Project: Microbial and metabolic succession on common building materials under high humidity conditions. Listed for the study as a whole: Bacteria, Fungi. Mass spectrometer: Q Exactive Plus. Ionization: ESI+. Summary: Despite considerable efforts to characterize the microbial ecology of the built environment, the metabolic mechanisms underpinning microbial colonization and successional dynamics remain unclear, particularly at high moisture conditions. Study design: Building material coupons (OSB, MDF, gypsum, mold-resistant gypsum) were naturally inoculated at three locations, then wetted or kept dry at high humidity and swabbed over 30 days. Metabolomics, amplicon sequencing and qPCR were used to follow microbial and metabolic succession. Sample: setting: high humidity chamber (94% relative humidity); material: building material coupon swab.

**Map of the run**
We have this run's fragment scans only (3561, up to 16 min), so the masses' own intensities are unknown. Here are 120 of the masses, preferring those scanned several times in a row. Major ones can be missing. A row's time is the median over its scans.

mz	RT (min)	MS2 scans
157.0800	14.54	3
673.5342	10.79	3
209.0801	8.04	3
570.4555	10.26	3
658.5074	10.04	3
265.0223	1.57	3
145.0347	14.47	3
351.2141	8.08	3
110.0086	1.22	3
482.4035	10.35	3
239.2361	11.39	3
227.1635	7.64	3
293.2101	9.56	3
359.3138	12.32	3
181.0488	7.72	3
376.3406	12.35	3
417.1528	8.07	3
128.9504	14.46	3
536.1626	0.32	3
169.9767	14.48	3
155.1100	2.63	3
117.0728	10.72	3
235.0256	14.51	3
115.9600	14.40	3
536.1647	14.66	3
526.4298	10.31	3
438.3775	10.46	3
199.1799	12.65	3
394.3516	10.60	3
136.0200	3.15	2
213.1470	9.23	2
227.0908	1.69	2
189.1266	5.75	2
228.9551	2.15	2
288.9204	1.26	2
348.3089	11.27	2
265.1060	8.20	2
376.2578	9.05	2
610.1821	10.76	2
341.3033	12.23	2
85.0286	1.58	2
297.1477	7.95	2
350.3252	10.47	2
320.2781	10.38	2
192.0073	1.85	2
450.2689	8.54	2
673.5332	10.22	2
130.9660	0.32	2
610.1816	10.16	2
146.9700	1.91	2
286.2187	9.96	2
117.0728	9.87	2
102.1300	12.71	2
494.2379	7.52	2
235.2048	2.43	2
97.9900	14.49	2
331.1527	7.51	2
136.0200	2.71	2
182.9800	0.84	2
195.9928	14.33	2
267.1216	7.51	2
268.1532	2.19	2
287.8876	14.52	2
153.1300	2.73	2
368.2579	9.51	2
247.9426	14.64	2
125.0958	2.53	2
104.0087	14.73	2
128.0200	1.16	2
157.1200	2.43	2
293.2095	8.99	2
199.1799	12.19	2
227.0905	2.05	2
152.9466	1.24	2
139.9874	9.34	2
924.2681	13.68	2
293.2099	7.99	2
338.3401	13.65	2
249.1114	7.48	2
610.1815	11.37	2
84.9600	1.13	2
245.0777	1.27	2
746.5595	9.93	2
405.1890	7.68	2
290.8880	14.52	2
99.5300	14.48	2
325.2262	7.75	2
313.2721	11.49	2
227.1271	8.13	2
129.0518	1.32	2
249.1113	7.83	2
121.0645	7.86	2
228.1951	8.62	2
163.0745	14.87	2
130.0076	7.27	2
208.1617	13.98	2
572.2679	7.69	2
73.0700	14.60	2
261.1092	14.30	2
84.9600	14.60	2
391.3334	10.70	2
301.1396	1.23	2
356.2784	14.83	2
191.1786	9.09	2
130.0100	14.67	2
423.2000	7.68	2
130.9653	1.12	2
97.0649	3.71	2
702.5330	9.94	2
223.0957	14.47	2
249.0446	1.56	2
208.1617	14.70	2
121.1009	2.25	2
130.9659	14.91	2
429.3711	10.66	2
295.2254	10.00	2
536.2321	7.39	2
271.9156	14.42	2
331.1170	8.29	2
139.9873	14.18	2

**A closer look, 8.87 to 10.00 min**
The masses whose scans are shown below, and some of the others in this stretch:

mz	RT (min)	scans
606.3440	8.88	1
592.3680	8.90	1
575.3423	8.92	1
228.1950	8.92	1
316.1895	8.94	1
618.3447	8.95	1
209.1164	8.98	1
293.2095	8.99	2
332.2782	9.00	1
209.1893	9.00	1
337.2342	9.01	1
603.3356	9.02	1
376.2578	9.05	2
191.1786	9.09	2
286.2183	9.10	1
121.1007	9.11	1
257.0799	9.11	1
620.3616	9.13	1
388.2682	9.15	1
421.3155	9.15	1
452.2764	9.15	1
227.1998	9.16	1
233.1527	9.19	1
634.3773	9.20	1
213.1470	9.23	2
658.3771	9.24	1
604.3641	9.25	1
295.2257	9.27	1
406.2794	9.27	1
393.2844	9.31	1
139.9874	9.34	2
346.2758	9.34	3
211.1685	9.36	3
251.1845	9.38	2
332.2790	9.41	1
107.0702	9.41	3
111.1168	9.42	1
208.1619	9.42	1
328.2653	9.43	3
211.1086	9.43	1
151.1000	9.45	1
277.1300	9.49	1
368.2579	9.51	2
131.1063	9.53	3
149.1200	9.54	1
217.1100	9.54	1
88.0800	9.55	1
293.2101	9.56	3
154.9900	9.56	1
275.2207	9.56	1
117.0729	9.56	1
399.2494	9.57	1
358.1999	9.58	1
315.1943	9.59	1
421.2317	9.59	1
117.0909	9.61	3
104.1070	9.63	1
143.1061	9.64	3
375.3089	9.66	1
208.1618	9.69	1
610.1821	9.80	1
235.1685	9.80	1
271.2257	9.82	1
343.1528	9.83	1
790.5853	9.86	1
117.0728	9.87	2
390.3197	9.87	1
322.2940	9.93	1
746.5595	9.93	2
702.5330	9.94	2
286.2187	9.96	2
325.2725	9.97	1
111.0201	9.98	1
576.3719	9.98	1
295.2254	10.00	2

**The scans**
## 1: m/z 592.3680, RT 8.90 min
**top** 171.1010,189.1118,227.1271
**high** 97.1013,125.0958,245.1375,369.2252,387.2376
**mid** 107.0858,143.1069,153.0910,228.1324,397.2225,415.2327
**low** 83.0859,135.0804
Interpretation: Likely formula C29H50O11 ([M+NH4]+, ion C29H54NO11+).
Assigned peaks: 83.0859 C6H11+ | 97.1013 C7H13+ | 107.0858 C8H11+ | 125.0958 C8H13O+ | 135.0804 C9H11O+ | 143.1069 C8H15O2+ | 153.0910 C9H13O2+ | 171.1010 C9H15O3+ | 189.1118 C9H17O4+ | 227.1271 C12H19O4+ | 245.1375 C12H21O5+ | 369.2252 C20H33O6+ | 387.2376 C20H35O7+ | 415.2327 C21H35O8+

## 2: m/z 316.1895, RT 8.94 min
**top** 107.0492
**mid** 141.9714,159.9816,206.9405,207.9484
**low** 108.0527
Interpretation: The ion is C19H26NO3+.
Assigned peaks: 107.0492 C7H7O+

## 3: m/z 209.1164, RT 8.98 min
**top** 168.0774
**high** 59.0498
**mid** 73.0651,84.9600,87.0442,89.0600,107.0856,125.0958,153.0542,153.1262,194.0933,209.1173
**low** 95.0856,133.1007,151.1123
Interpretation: Likely formula C12H16O3 ([M+H]+, ion C12H17O3+). Class: Phenol ethers.
Candidates for C12H16O3 [M+H]+, with the chance of each: Elemicin, C=CCc1cc(OC)c(OC)c(OC)c1, p=0.52 | gamma-Asarone, C=CCc1cc(OC)c(OC)cc1OC, p=0.23 | other, p=0.25
Assigned peaks: 59.0498 C3H7O+ | 73.0651 C4H9O+ | 87.0442 C4H7O2+ | 95.0856 C7H11+ | 107.0856 C8H11+ | 125.0958 C8H13O+ | 133.1007 C10H13+ | 151.1123 C10H15O+ | 153.0542 C8H9O3+ | 168.0774 C9H12O3+• | 194.0933 C11H14O3+• | 209.1173 C12H17O3+ precursor

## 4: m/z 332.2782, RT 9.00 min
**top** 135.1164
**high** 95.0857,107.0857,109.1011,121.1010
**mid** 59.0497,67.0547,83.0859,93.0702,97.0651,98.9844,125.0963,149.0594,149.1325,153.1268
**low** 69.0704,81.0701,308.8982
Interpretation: Likely formula C18H34O4 ([M+NH4]+, ion C18H38NO4+).
Candidates for C18H34O4 [M+NH4]+, with the chance of each: CC(C)CC(C)(C#CC(C)(CC(C)C)OCCO)OCCO, p=0.29 | other, p=0.71
Assigned peaks: 59.0497 C3H7O+ | 67.0547 C5H7+ | 69.0704 C5H9+ | 81.0701 C6H9+ | 83.0859 C6H11+ | 93.0702 C7H9+ | 95.0857 C7H11+ | 97.0651 C6H9O+ | 107.0857 C8H11+ | 109.1011 C8H13+ | 121.1010 C9H13+ | 125.0963 C8H13O+ | 135.1164 C10H15+ | 149.1325 C11H17+ | 153.1268 C10H17O+

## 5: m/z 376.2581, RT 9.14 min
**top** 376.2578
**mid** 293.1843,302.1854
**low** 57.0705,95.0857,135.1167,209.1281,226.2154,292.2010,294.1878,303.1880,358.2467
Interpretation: The ion is C21H34N3O3+.
Assigned peaks: 57.0705 C4H9+ | 95.0857 C7H11+ | 135.1167 C10H15+ | 209.1281 C11H17N2O2+ | 226.2154 C14H28NO+ | 292.2010 C16H26N3O2+ | 293.1843 C16H25N2O3+ | 302.1854 C17H24N3O2+ | 358.2467 C21H32N3O2+ | 376.2578 C21H34N3O3+ precursor

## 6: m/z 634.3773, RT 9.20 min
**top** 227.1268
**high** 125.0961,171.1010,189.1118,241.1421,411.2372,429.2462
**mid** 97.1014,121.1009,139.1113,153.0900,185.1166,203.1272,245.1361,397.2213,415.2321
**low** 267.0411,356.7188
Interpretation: Likely formula C31H52O12 ([M+NH4]+, ion C31H56NO12+).
Assigned peaks: 97.1014 C7H13+ | 121.1009 C9H13+ | 125.0961 C8H13O+ | 139.1113 C9H15O+ | 153.0900 C9H13O2+ | 171.1010 C9H15O3+ | 185.1166 C10H17O3+ | 189.1118 C9H17O4+ | 203.1272 C10H19O4+ | 227.1268 C12H19O4+ | 241.1421 C13H21O4+ | 397.2213 C21H33O7+ | 411.2372 C22H35O7+ | 415.2321 C21H35O8+ | 429.2462 C22H37O8+

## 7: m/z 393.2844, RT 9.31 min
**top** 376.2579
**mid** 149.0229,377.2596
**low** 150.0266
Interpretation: Best ion formula, uncertain: C21H37N4O3+.
Candidates for C21H33N3O3 [M+NH4]+, with the chance of each: CC(C)(C)C(=O)Nc1cc(NC(=O)C(C)(C)C)cc(NC(=O)C(C)(C)C)c1, p=0.25 | other, p=0.75
Assigned peaks: 149.0229 C8H5O3+ | 376.2579 C21H34N3O3+

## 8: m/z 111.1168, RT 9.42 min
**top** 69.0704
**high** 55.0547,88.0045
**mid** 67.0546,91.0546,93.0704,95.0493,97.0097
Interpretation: The ion is C8H15+. Possibly formed in the source.
Assigned peaks: 55.0547 C4H7+ | 67.0546 C5H7+ | 69.0704 C5H9+

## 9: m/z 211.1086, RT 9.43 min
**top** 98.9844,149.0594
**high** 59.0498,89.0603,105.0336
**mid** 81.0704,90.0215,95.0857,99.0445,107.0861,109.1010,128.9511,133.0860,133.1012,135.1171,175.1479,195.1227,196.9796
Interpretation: Likely formula C8H19O4P ([M+H]+, ion C8H20O4P+).

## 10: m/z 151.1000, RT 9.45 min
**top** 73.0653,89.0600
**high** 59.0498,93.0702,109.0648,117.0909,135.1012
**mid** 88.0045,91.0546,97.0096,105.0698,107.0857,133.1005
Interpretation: Low-mass fragments fit 109.0648 C7H9O+, 107.0857 C8H11+, 105.0698 C8H9+, 93.0702 C7H9+, 91.0546 C7H7+.

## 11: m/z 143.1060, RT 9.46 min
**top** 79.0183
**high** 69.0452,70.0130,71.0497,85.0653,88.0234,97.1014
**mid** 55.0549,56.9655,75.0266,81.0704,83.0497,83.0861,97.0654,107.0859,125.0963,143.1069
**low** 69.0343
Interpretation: Likely formula C8H14O2 ([M+H]+, ion C8H15O2+).

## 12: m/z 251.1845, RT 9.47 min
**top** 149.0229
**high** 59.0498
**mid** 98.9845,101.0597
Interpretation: Best ion formula, uncertain: C12H27O5+. This spectrum alone may not be enough to confirm it. Some main peaks are unassigned, so the spectrum may be mixed.

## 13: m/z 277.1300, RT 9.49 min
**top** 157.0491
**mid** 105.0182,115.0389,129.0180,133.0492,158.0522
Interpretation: Low-mass fragments fit 115.0389 C5H7O3+, 105.0182 C3H5O4+.

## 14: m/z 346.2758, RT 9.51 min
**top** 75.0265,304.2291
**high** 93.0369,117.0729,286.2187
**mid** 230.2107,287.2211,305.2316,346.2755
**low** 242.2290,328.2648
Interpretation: Formula candidates: C19H40NO2S+ 0.25. Losses from the precursor: C3H6 to 304.2291.

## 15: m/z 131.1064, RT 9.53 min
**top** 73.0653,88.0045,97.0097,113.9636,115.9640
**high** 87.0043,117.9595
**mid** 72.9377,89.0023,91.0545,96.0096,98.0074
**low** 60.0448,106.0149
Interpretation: Likely formula C7H14O2 ([M+H]+, ion C7H15O2+). Some main peaks are unassigned, so the spectrum may be mixed.

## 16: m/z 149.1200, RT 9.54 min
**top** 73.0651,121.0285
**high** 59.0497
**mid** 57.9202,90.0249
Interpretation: No confident match or formula.

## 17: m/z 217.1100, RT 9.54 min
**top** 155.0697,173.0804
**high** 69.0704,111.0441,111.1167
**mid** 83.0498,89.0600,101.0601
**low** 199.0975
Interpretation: Low-mass fragments fit 111.1167 C8H15+, 83.0498 C5H7O+, 69.0704 C5H9+.

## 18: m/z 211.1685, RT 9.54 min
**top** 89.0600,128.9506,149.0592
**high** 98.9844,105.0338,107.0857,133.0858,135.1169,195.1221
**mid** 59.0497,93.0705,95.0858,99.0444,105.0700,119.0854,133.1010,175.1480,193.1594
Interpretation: Likely formula C13H22O2 ([M+H]+, ion C13H23O2+).

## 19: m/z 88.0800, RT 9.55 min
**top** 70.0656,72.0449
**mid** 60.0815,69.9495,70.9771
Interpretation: Unknown.

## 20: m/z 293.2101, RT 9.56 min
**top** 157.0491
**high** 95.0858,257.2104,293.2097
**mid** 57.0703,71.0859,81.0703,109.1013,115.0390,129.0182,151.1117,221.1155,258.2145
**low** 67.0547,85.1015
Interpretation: The ion is C18H29O3+. A better scan would help confirm this.

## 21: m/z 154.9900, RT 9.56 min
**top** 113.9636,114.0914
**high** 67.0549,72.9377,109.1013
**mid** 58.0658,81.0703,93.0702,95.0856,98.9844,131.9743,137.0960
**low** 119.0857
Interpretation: Probably not a sample metabolite as such: iron adduct ion, FeC4H7N2O+.

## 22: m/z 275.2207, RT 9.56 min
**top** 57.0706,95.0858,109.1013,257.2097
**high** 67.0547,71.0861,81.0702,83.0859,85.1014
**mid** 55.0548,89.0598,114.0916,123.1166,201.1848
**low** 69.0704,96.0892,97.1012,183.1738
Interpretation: [M+H]+ of MG 12:0, C15H30O4.
Assigned peaks: 55.0548 C4H7+ | 57.0706 C4H9+ | 67.0547 C5H7+ | 69.0704 C5H9+ | 71.0861 C5H11+ | 81.0702 C6H9+ | 83.0859 C6H11+ | 85.1014 C6H13+ | 95.0858 C7H11+ | 97.1012 C7H13+ | 109.1013 C8H13+ | 123.1166 C9H15+ | 183.1738 C12H23O+ | 201.1848 C12H25O2+ | 257.2097 C15H29O3+

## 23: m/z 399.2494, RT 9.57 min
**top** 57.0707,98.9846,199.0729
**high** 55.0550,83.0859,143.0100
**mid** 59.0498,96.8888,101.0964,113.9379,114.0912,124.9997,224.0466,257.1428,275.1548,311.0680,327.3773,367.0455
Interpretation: Putatively Tri(butoxyethyl)phosphate (C18H39O7P, [M+H]+): CCCCOCCOP(=O)(OCCOCCCC)OCCOCCCC Stereochemistry is not determined.
Assigned peaks: 55.0550 C4H7+ | 57.0707 C4H9+ | 59.0498 C3H7O+ | 83.0859 C6H11+ | 98.9846 H4O4P+ | 101.0964 C6H13O+ | 124.9997 C2H6O4P+ | 143.0100 C2H8O5P+ | 199.0729 C6H16O5P+

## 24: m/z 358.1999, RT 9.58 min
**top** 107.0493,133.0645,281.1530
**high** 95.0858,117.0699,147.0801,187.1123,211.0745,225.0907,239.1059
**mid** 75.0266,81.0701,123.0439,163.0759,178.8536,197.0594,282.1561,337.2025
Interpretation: Tentatively CC(=O)OC1CCCCc2ccc(O)c(c2)Oc2ccc(cc2)CC1 or a related isomer (C21H24O4, [M+NH4]+).
Candidates for C21H24O4 [M+NH4]+, with the chance of each: CC(=O)OC1CCCCc2ccc(O)c(c2)Oc2ccc(cc2)CC1, p=0.19 | CC(=O)Oc1ccc2cc1Oc1ccc(cc1)CCC(O)CCCC2, p=0.08 | CC(=O)OC1CCCCc2ccc(cc2)Oc2cc(ccc2O)CC1 (in silico), p=0.05 | other, p=0.68
Assigned peaks: 81.0701 C6H9+ | 95.0858 C7H11+ | 107.0493 C7H7O+ | 117.0699 C9H9+ | 123.0439 C7H7O2+ | 133.0645 C9H9O+ | 147.0801 C10H11O+ | 163.0759 C10H11O2+ | 187.1123 C13H15O+ | 197.0594 C13H9O2+ | 211.0745 C14H11O2+ | 225.0907 C15H13O2+ | 239.1059 C16H15O2+ | 281.1530 C19H21O2+

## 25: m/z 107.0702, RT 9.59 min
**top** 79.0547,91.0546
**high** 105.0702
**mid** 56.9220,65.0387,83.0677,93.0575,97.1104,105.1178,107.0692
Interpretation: The ion is C4H11O3+. A better scan would help confirm this. Some main peaks are unassigned, so the spectrum may be mixed.

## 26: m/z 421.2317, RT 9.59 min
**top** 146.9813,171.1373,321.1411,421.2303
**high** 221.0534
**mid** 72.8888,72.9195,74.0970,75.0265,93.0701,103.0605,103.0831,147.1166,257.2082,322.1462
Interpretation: Appears at about the same time as scan 23, and the two masses fit one molecule, C18H39O7P, as [M+H]+ there and [M+Na]+ here. [M+Na]+ of C18H39O7P; probably Tri(butoxyethyl)phosphate, CCCCOCCOP(=O)(OCCOCCCC)OCCOCCCC or a near isomer. A better scan would help confirm this.
Candidates for C18H39O7P [M+Na]+, with the chance of each: Tri(butoxyethyl)phosphate, CCCCOCCOP(=O)(OCCOCCCC)OCCOCCCC, p=0.51 | other, p=0.49
Assigned peaks: 93.0701 C7H9+ | 146.9813 C2H5NaO4P+ | 147.1166 C11H15+ | 171.1373 C10H19O2+ | 421.2303 C18H39NaO7P+ precursor

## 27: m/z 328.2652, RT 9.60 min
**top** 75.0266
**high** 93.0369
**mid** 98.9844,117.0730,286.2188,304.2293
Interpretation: Formula candidates: C19H38NOS+ 0.43. Losses from the precursor: C3H6 to 286.2188.

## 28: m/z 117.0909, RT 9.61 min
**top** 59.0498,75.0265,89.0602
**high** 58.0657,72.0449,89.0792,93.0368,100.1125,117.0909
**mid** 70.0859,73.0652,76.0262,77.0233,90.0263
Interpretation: Best ion formula, uncertain: C6H13O2+. Possibly formed in the source. Some main peaks are unassigned, so the spectrum may be mixed.

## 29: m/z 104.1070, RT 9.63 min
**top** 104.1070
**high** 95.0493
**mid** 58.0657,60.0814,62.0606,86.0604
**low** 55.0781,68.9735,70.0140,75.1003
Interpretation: Best ion formula, uncertain: C5H14NO+.

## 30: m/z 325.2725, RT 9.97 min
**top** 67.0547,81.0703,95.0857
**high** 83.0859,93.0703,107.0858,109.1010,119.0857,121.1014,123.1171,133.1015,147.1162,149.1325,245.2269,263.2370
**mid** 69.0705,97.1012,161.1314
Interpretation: The ion is C20H37O3+.
Assigned peaks: 67.0547 C5H7+ | 69.0705 C5H9+ | 81.0703 C6H9+ | 83.0859 C6H11+ | 93.0703 C7H9+ | 95.0857 C7H11+ | 97.1012 C7H13+ | 107.0858 C8H11+ | 109.1010 C8H13+ | 119.0857 C9H11+ | 121.1014 C9H13+ | 123.1171 C9H15+ | 133.1015 C10H13+ | 147.1162 C11H15+ | 149.1325 C11H17+ | 161.1314 C12H17+ | 245.2269 C18H29+ | 263.2370 C18H31O+

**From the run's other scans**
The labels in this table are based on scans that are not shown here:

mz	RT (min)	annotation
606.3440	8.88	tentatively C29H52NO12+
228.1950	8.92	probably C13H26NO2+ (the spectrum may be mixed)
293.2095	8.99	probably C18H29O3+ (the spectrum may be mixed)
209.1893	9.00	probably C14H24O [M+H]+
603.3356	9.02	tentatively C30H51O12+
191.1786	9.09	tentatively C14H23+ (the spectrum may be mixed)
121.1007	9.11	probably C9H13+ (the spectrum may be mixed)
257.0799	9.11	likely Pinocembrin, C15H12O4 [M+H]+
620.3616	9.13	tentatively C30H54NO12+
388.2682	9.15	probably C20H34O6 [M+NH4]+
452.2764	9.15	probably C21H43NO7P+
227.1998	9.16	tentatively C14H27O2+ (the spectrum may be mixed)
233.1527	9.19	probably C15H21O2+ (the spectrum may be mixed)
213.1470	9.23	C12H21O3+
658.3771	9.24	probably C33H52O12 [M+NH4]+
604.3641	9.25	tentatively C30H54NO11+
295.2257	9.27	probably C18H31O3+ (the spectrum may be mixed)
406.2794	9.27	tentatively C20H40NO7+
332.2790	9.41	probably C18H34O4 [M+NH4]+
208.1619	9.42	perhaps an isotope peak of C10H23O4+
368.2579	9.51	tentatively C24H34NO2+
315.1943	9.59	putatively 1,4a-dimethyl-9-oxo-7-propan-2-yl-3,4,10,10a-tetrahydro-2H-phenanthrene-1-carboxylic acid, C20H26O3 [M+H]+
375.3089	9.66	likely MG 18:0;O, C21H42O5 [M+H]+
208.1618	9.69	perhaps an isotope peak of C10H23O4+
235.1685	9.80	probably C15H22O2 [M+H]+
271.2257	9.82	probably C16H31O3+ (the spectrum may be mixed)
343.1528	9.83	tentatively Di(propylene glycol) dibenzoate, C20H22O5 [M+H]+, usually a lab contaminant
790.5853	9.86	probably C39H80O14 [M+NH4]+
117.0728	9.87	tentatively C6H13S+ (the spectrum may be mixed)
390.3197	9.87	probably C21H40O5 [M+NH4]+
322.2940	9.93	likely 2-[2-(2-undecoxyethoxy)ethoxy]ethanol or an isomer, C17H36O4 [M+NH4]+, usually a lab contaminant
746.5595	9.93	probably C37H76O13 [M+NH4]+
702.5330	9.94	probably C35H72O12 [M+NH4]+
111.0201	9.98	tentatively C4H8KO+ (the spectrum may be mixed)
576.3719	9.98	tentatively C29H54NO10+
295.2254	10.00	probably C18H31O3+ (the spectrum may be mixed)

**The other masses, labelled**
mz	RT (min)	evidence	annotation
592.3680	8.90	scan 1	probably C29H50O11 [M+NH4]+
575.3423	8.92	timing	probably [M+H]+ of the molecule that gives 592.3680 (C29H50O11)
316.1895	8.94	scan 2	C19H26NO3+
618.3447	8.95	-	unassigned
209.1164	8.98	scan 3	probably C12H16O3 [M+H]+
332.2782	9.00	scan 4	probably C18H34O4 [M+NH4]+
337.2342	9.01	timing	probably [M+Na]+ of the molecule that gives 332.2782 (C18H34O4)
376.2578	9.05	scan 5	C21H34N3O3+
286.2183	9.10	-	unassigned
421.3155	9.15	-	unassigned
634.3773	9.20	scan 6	probably C31H52O12 [M+NH4]+
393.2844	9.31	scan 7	tentatively C21H37N4O3+
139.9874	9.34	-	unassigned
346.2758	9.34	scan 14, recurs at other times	unassigned (perhaps background, or a peak's tail)
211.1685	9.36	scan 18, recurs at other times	probably C13H22O2 [M+H]+ (perhaps background, or a peak's tail)
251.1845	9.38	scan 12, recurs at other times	tentatively C12H27O5+ (the spectrum may be mixed) (perhaps background, or a peak's tail)
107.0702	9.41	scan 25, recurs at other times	probably C4H11O3+ (the spectrum may be mixed) (perhaps background, or a peak's tail)
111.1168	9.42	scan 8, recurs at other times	C8H15+ (perhaps background, or a peak's tail)
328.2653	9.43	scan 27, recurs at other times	unassigned (perhaps background, or a peak's tail)
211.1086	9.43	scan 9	probably C8H19O4P [M+H]+
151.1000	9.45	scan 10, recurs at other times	unassigned (perhaps background, or a peak's tail)
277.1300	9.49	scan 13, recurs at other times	unassigned (perhaps background, or a peak's tail)
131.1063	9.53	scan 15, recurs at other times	probably C7H14O2 [M+H]+ (the spectrum may be mixed) (perhaps background, or a peak's tail)
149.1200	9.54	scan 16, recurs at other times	unassigned (perhaps background, or a peak's tail)
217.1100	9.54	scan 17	unassigned
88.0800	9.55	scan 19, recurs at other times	unassigned (perhaps background, or a peak's tail)
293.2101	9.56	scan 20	probably C18H29O3+
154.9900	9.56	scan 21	probably an iron adduct ion
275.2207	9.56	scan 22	MG 12:0, C15H30O4 [M+H]+
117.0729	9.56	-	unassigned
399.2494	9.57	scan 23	putatively Tri(butoxyethyl)phosphate, C18H39O7P [M+H]+, usually a lab contaminant
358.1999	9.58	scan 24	tentatively CC(=O)OC1CCCCc2ccc(O)c(c2)Oc2ccc(cc2)CC1 or an isomer, C21H24O4 [M+NH4]+
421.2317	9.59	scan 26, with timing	probably [M+Na]+ of the molecule that gives 399.2494 (putatively Tri(butoxyethyl)phosphate), usually a lab contaminant
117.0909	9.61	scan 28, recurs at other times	tentatively C6H13O2+ (the spectrum may be mixed) (perhaps background, or a peak's tail)
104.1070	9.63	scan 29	tentatively C5H14NO+
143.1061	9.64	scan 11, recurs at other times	probably C8H14O2 [M+H]+ (perhaps background, or a peak's tail)
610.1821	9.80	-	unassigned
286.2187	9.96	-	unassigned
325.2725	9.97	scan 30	C20H37O3+

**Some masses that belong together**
- At 8.90 min, 2 masses probably come from one molecule, C29H50O11: 592.3680 [M+NH4]+ and 575.3423 [M+H]+.
- At 9.00 min, 2 masses probably come from one molecule, C18H34O4: 332.2782 [M+NH4]+ and 337.2342 [M+Na]+.
- At 9.57 min, 2 masses probably come from one molecule, putatively Tri(butoxyethyl)phosphate (C18H39O7P), usually a lab contaminant: 399.2494 [M+H]+ and 421.2317 [M+Na]+.